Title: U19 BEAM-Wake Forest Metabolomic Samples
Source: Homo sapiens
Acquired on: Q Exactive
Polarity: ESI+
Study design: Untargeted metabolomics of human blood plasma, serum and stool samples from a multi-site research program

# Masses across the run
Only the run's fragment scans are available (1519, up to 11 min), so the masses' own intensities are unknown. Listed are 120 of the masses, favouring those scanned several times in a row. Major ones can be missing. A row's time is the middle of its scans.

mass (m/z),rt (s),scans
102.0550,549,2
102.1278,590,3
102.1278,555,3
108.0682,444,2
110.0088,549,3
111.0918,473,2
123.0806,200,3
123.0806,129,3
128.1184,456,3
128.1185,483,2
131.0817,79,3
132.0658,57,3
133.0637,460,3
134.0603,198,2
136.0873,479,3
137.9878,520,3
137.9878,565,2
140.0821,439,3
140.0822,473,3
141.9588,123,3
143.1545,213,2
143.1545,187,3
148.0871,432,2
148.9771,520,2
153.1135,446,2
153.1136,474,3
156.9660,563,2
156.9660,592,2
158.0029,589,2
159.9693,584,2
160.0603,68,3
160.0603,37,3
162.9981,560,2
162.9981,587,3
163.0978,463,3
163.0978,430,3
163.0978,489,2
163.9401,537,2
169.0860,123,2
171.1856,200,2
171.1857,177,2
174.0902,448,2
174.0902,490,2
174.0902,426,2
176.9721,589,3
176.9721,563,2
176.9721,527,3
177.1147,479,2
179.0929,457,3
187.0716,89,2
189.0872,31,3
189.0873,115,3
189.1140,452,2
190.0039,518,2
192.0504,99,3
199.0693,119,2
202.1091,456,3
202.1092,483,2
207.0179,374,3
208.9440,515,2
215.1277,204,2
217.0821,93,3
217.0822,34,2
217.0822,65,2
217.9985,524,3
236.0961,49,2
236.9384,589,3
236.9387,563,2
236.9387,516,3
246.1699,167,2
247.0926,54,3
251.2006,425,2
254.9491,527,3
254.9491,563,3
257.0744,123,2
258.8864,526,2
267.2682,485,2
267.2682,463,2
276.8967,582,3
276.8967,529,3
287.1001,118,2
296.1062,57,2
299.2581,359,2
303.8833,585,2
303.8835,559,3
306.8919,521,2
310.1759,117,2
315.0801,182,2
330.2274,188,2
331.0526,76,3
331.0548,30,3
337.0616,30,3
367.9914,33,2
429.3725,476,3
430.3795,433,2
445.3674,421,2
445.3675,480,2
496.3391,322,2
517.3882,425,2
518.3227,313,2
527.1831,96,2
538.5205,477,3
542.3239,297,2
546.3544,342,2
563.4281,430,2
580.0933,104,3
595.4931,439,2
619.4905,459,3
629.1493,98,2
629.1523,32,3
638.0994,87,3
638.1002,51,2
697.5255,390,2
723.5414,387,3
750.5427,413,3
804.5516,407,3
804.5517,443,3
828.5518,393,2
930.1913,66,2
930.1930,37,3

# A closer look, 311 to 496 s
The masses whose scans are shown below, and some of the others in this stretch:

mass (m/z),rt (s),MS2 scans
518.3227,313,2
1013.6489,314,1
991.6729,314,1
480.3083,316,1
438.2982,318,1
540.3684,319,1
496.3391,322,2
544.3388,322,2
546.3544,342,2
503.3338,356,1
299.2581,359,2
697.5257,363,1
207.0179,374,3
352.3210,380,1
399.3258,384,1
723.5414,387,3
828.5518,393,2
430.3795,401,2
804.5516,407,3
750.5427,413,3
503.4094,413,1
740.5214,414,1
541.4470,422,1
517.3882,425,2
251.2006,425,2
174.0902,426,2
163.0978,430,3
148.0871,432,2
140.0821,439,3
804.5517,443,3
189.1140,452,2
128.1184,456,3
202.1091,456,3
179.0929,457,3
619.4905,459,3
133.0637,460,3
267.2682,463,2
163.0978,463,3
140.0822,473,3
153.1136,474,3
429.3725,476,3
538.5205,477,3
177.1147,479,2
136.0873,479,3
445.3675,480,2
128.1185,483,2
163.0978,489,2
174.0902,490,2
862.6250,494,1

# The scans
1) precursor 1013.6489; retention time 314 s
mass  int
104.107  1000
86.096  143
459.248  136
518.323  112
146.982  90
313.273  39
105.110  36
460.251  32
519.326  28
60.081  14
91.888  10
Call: Ion formula C48H100N2NaO14P2+; adduct and structure open.
Fragment ions: 86.096 C5H12N+; 104.107 C5H14NO+; 146.982 C2H5NaO4P+; 518.323 C24H50NNaO7P+

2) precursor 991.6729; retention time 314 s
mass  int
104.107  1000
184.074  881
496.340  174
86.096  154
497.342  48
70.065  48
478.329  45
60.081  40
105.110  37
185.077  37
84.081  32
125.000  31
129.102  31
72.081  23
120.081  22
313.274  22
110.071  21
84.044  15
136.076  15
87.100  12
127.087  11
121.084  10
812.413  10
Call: Ion formula C48H101N2O14P2+; adduct and structure open. Likely class: Glycerophospholipids.
Fragment ions: 70.065 C4H8N+; 86.096 C5H12N+; 104.107 C5H14NO+; 184.074 C5H15NO4P+; 478.329 C24H49NO6P+; 496.340 C24H51NO7P+

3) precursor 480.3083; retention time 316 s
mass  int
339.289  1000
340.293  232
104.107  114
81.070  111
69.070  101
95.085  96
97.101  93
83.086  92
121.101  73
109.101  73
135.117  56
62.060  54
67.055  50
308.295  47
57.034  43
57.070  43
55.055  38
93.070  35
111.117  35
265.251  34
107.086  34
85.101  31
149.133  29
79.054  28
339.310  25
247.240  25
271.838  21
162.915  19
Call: Lipid: LPE 18:1 (C23H46NO7P, [M+H]+). The chain is known only by its carbons and double bonds.
Fragment ions: 57.034 C3H5O+; 57.070 C4H9+; 62.060 C2H8NO+; 67.055 C5H7+; 69.070 C5H9+; 81.070 C6H9+; 83.086 C6H11+; 95.085 C7H11+; 97.101 C7H13+; 109.101 C8H13+; 121.101 C9H13+; 135.117 C10H15+; 308.295 C20H38NO+; 339.289 C21H39O3+

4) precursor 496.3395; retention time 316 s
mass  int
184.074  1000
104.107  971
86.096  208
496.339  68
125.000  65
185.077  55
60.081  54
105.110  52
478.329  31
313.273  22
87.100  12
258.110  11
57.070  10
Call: Lipid: LPC 16:0 (C24H50NO7P, [M+H]+).
Fragment ions: 60.081 C3H10N+; 86.096 C5H12N+; 104.107 C5H14NO+; 125.000 C2H6O4P+; 184.074 C5H15NO4P+; 496.339 C24H51NO7P+ precursor

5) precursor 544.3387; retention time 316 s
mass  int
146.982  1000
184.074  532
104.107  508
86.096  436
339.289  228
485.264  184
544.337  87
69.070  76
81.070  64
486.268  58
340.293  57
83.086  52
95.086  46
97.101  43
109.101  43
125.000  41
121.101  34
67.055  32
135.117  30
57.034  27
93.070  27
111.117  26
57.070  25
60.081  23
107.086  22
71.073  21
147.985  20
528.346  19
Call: C26H52NO7P, [M+Na]+: LPC 18:1 or an isomer (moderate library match).
Fragment ions: 81.070 C6H9+; 83.086 C6H11+; 86.096 C5H12N+; 95.086 C7H11+; 97.101 C7H13+; 104.107 C5H14NO+; 109.101 C8H13+; 135.117 C10H15+; 146.982 C2H5NaO4P+; 339.289 C21H39O3+; 485.264 C23H43NaO7P+ loss of C3H9N; 544.337 C26H52NNaO7P+ precursor

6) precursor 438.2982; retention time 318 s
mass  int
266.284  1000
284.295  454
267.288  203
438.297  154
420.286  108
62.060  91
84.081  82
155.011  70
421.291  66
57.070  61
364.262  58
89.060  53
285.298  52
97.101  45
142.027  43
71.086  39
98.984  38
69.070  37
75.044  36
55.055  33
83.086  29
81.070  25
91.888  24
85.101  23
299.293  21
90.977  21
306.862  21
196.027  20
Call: [M+H]+ of C21H44NO6P. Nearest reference: LPE O-16:1; the fit is partial. Double-bond position and branching are not determined.
Fragment ions: 81.070 C6H9+; 83.086 C6H11+; 84.081 C5H10N+; 85.101 C6H13+; 97.101 C7H13+; 98.984 H4O4P+; 142.027 C2H9NO4P+; 155.011 C3H8O5P+; 266.284 C18H36N+; 284.295 C18H38NO+; 364.262 C18H39NO4P+ loss of C3H6O2; 420.286 C21H43NO5P+ loss of H2O; 438.297 C21H45NO6P+ precursor

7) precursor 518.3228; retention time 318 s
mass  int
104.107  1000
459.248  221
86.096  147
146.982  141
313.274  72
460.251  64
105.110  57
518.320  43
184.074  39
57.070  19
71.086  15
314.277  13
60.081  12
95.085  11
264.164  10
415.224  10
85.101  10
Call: Lipid LPC 16:0 (C24H50NO7P, [M+Na]+), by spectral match.
Fragment ions: 57.070 C4H9+; 60.081 C3H10N+; 71.086 C5H11+; 86.096 C5H12N+; 95.085 C7H11+; 104.107 C5H14NO+; 146.982 C2H5NaO4P+; 313.274 C19H37O3+; 459.248 C21H41NaO7P+ loss of C3H9N; 518.320 C24H50NNaO7P+ precursor

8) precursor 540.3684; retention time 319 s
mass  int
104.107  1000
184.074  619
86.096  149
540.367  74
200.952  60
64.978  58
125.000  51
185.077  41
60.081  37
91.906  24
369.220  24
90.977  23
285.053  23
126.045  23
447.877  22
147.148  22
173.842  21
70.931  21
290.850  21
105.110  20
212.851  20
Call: Low-mass fragments fit 104.107 C5H14NO+, 86.096 C5H12N+.

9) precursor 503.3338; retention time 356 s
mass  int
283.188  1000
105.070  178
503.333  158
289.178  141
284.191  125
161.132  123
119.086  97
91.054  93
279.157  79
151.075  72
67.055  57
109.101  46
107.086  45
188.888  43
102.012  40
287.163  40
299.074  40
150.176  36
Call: Ion formula probably C25H52KO7+. This ion alone may not settle the call.

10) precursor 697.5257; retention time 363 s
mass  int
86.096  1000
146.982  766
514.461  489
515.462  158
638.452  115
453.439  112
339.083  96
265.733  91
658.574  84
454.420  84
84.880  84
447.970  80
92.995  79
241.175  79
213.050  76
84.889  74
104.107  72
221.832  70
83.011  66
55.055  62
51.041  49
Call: [M+Na]+ of SM 32:1;O2, C37H75N2O6P.
Fragment ions: 55.055 C4H7+; 83.011 C2H4NaO2+; 86.096 C5H12N+; 92.995 C3H2NaO2+; 104.107 C5H14NO+; 146.982 C2H5NaO4P+; 514.461 C32H61NNaO2+; 638.452 C34H66NNaO6P+ loss of C3H9N

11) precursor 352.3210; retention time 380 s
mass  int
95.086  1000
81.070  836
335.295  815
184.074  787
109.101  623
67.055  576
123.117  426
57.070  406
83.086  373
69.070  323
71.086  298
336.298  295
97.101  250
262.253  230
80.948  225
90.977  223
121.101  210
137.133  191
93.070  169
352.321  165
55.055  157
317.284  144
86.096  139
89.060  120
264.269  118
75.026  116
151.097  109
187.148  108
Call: Ion C22H42NO2+; neutral C22H41NO2, RDBE 3; structure open.
Fragment ions: 55.055 C4H7+; 57.070 C4H9+; 67.055 C5H7+; 69.070 C5H9+; 71.086 C5H11+; 81.070 C6H9+; 83.086 C6H11+; 86.096 C5H12N+; 93.070 C7H9+; 95.086 C7H11+; 97.101 C7H13+; 109.101 C8H13+; 121.101 C9H13+; 123.117 C9H15+; 137.133 C10H17+; 187.148 C14H19+; 262.253 C18H32N+ loss of C4H10O2; 264.269 C18H34N+ loss of C4H8O2; 317.284 C22H37O+ loss of H2O + NH3; 335.295 C22H39O2+ loss of NH3; 352.321 C22H42NO2+ precursor

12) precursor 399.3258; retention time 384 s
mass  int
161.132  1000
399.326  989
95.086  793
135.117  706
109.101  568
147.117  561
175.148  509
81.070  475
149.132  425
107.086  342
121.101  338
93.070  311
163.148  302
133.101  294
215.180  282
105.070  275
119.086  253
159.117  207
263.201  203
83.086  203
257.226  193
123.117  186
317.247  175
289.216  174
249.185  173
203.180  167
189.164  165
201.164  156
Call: Level 3: related to the [M+H-2H2O]+ ion of ChenoDeoxyCholic acid, CC(CCC(=O)O)C1CCC2C3C(O)CC4CC(O)CCC4(C)C3CCC12C, with +C3H6 (+42.0470 Da). Ion formula C27H43O2+. The formula is firmer than the structure.
Fragment ions: 81.070 C6H9+; 83.086 C6H11+; 93.070 C7H9+; 95.086 C7H11+; 105.070 C8H9+; 107.086 C8H11+; 109.101 C8H13+; 119.086 C9H11+; 121.101 C9H13+; 123.117 C9H15+; 133.101 C10H13+; 135.117 C10H15+; 147.117 C11H15+; 149.132 C11H17+; 159.117 C12H15+; 161.132 C12H17+; 163.148 C12H19+; 175.148 C13H19+; 189.164 C14H21+; 201.164 C15H21+; 203.180 C15H23+; 215.180 C16H23+; 249.185 C16H25O2+; 257.226 C19H29+; 263.201 C17H27O2+; 289.216 C19H29O2+; 317.247 C21H33O2+ loss of C6H10; 399.326 C27H43O2+ precursor

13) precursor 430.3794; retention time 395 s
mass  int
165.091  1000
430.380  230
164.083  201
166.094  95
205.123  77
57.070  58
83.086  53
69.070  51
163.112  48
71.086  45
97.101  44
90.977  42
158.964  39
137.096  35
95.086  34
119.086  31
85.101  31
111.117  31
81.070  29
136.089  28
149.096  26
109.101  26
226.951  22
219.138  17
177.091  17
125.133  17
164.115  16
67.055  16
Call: Formula C29H50O2, ion [M]+. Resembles alpha-Tocopherol (Cc1c(C)c2c(c(C)c1O)CCC(C)(CCCC(C)CCCC(C)CCCC(C)C)O2) but not peak for peak; possibly an isomer. The spectrum does not place double bonds or branches.
Fragment ions: 111.117 C8H15+; 163.112 C11H15O+; 165.091 C10H13O2+; 205.123 C13H17O2+; 219.138 C14H19O2+; 430.380 C29H50O2+ precursor

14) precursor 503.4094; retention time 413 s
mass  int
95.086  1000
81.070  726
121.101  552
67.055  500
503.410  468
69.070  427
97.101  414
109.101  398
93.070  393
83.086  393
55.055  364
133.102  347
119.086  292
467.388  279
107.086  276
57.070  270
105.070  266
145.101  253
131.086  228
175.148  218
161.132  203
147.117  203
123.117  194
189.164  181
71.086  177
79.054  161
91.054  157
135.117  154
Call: Ion formula C32H55O4+; adduct and structure open.
Fragment ions: 55.055 C4H7+; 57.070 C4H9+; 67.055 C5H7+; 69.070 C5H9+; 71.086 C5H11+; 79.054 C6H7+; 81.070 C6H9+; 83.086 C6H11+; 91.054 C7H7+; 93.070 C7H9+; 95.086 C7H11+; 97.101 C7H13+; 105.070 C8H9+; 107.086 C8H11+; 109.101 C8H13+; 119.086 C9H11+; 121.101 C9H13+; 123.117 C9H15+; 131.086 C10H11+; 133.102 C10H13+; 135.117 C10H15+; 145.101 C11H13+; 147.117 C11H15+; 161.132 C12H17+; 175.148 C13H19+; 189.164 C14H21+; 467.388 C32H51O2+ loss of 2 H2O; 503.410 C32H55O4+ precursor

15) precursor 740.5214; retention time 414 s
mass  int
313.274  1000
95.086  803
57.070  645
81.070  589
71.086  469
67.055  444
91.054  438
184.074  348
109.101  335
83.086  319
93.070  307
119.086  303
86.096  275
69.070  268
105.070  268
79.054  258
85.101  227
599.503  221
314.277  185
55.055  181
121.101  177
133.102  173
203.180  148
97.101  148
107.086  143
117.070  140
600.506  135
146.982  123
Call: Ion formula C41H75NO8P+; adduct and structure open.
Fragment ions: 55.055 C4H7+; 57.070 C4H9+; 67.055 C5H7+; 69.070 C5H9+; 71.086 C5H11+; 79.054 C6H7+; 81.070 C6H9+; 83.086 C6H11+; 85.101 C6H13+; 86.096 C5H12N+; 91.054 C7H7+; 93.070 C7H9+; 95.086 C7H11+; 97.101 C7H13+; 105.070 C8H9+; 107.086 C8H11+; 109.101 C8H13+; 117.070 C9H9+; 119.086 C9H11+; 121.101 C9H13+; 133.102 C10H13+; 184.074 C5H15NO4P+; 203.180 C15H23+; 313.274 C19H37O3+; 599.503 C39H67O4+

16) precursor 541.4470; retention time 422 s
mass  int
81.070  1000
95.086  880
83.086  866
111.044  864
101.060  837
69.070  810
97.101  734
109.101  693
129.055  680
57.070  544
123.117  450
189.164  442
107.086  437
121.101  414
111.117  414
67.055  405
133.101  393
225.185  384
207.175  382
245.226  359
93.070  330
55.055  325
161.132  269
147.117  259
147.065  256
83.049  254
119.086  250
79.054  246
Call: Ion formula probably C32H61O6+. This ion alone may not settle the call.
Fragment ions: 55.055 C4H7+; 57.070 C4H9+; 67.055 C5H7+; 69.070 C5H9+; 79.054 C6H7+; 81.070 C6H9+; 83.049 C5H7O+; 83.086 C6H11+; 93.070 C7H9+; 95.086 C7H11+; 97.101 C7H13+; 101.060 C5H9O2+; 107.086 C8H11+; 109.101 C8H13+; 111.044 C6H7O2+; 111.117 C8H15+; 119.086 C9H11+; 121.101 C9H13+; 123.117 C9H15+; 129.055 C6H9O3+; 133.101 C10H13+; 147.065 C6H11O4+; 147.117 C11H15+; 161.132 C12H17+; 189.164 C14H21+; 207.175 C14H23O+; 225.185 C14H25O2+; 245.226 C18H29+

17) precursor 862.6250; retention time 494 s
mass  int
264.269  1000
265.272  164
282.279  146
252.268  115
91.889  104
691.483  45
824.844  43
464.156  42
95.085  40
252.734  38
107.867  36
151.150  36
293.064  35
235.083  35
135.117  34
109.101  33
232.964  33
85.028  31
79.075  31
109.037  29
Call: Ion C46H88NO13+, likely [M+H]+ of C46H87NO13; structure open.
Fragment ions: 95.085 C7H11+; 252.268 C17H34N+; 264.269 C18H34N+; 282.279 C18H36NO+

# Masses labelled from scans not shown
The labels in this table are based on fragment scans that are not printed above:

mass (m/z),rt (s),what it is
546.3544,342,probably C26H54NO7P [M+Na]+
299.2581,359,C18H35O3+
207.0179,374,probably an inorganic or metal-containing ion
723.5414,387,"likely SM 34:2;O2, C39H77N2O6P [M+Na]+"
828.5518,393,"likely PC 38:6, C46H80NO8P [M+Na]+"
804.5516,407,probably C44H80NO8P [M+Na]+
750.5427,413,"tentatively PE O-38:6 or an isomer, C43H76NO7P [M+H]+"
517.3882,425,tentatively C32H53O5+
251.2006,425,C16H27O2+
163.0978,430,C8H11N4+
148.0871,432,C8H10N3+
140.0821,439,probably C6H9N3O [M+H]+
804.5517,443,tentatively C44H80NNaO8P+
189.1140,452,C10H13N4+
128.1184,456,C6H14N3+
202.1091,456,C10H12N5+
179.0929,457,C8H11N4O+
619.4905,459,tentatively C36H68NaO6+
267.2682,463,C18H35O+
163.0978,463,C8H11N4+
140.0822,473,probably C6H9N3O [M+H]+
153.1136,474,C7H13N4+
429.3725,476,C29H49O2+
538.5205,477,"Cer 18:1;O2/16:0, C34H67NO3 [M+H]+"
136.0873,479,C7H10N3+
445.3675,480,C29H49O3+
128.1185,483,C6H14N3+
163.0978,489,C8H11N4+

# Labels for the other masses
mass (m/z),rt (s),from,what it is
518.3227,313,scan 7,"putatively LPC 16:0, C24H50NO7P [M+Na]+"
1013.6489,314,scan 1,C48H100N2NaO14P2+
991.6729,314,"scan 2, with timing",probably [2M+H]+ of the molecule that gives 518.3227 (putatively LPC 16:0)
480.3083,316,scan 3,"LPE 18:1, C23H46NO7P [M+H]+"
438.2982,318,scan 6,"tentatively LPE O-16:1 or an isomer, C21H44NO6P [M+H]+"
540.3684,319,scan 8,unknown
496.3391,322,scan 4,"LPC 16:0, C24H50NO7P [M+H]+"
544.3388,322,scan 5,"tentatively LPC 18:1 or an isomer, C26H52NO7P [M+Na]+"
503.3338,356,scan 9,tentatively C25H52KO7+
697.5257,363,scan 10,"SM 32:1;O2, C37H75N2O6P [M+Na]+"
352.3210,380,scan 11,C22H42NO2+
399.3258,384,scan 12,C27H43O2+
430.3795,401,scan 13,"tentatively alpha-Tocopherol or an isomer, C29H50O2 [M]+"
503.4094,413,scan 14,C32H55O4+
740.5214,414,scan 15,C41H75NO8P+
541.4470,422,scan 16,tentatively C32H61O6+
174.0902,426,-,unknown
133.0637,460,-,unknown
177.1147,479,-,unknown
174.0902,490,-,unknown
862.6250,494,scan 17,probably C46H87NO13 [M+H]+

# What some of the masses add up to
- At 313 s, 2 masses probably come from one molecule, putatively LPC 16:0 (C24H50NO7P): 518.3227 [M+Na]+ and 991.6729 [2M+H]+.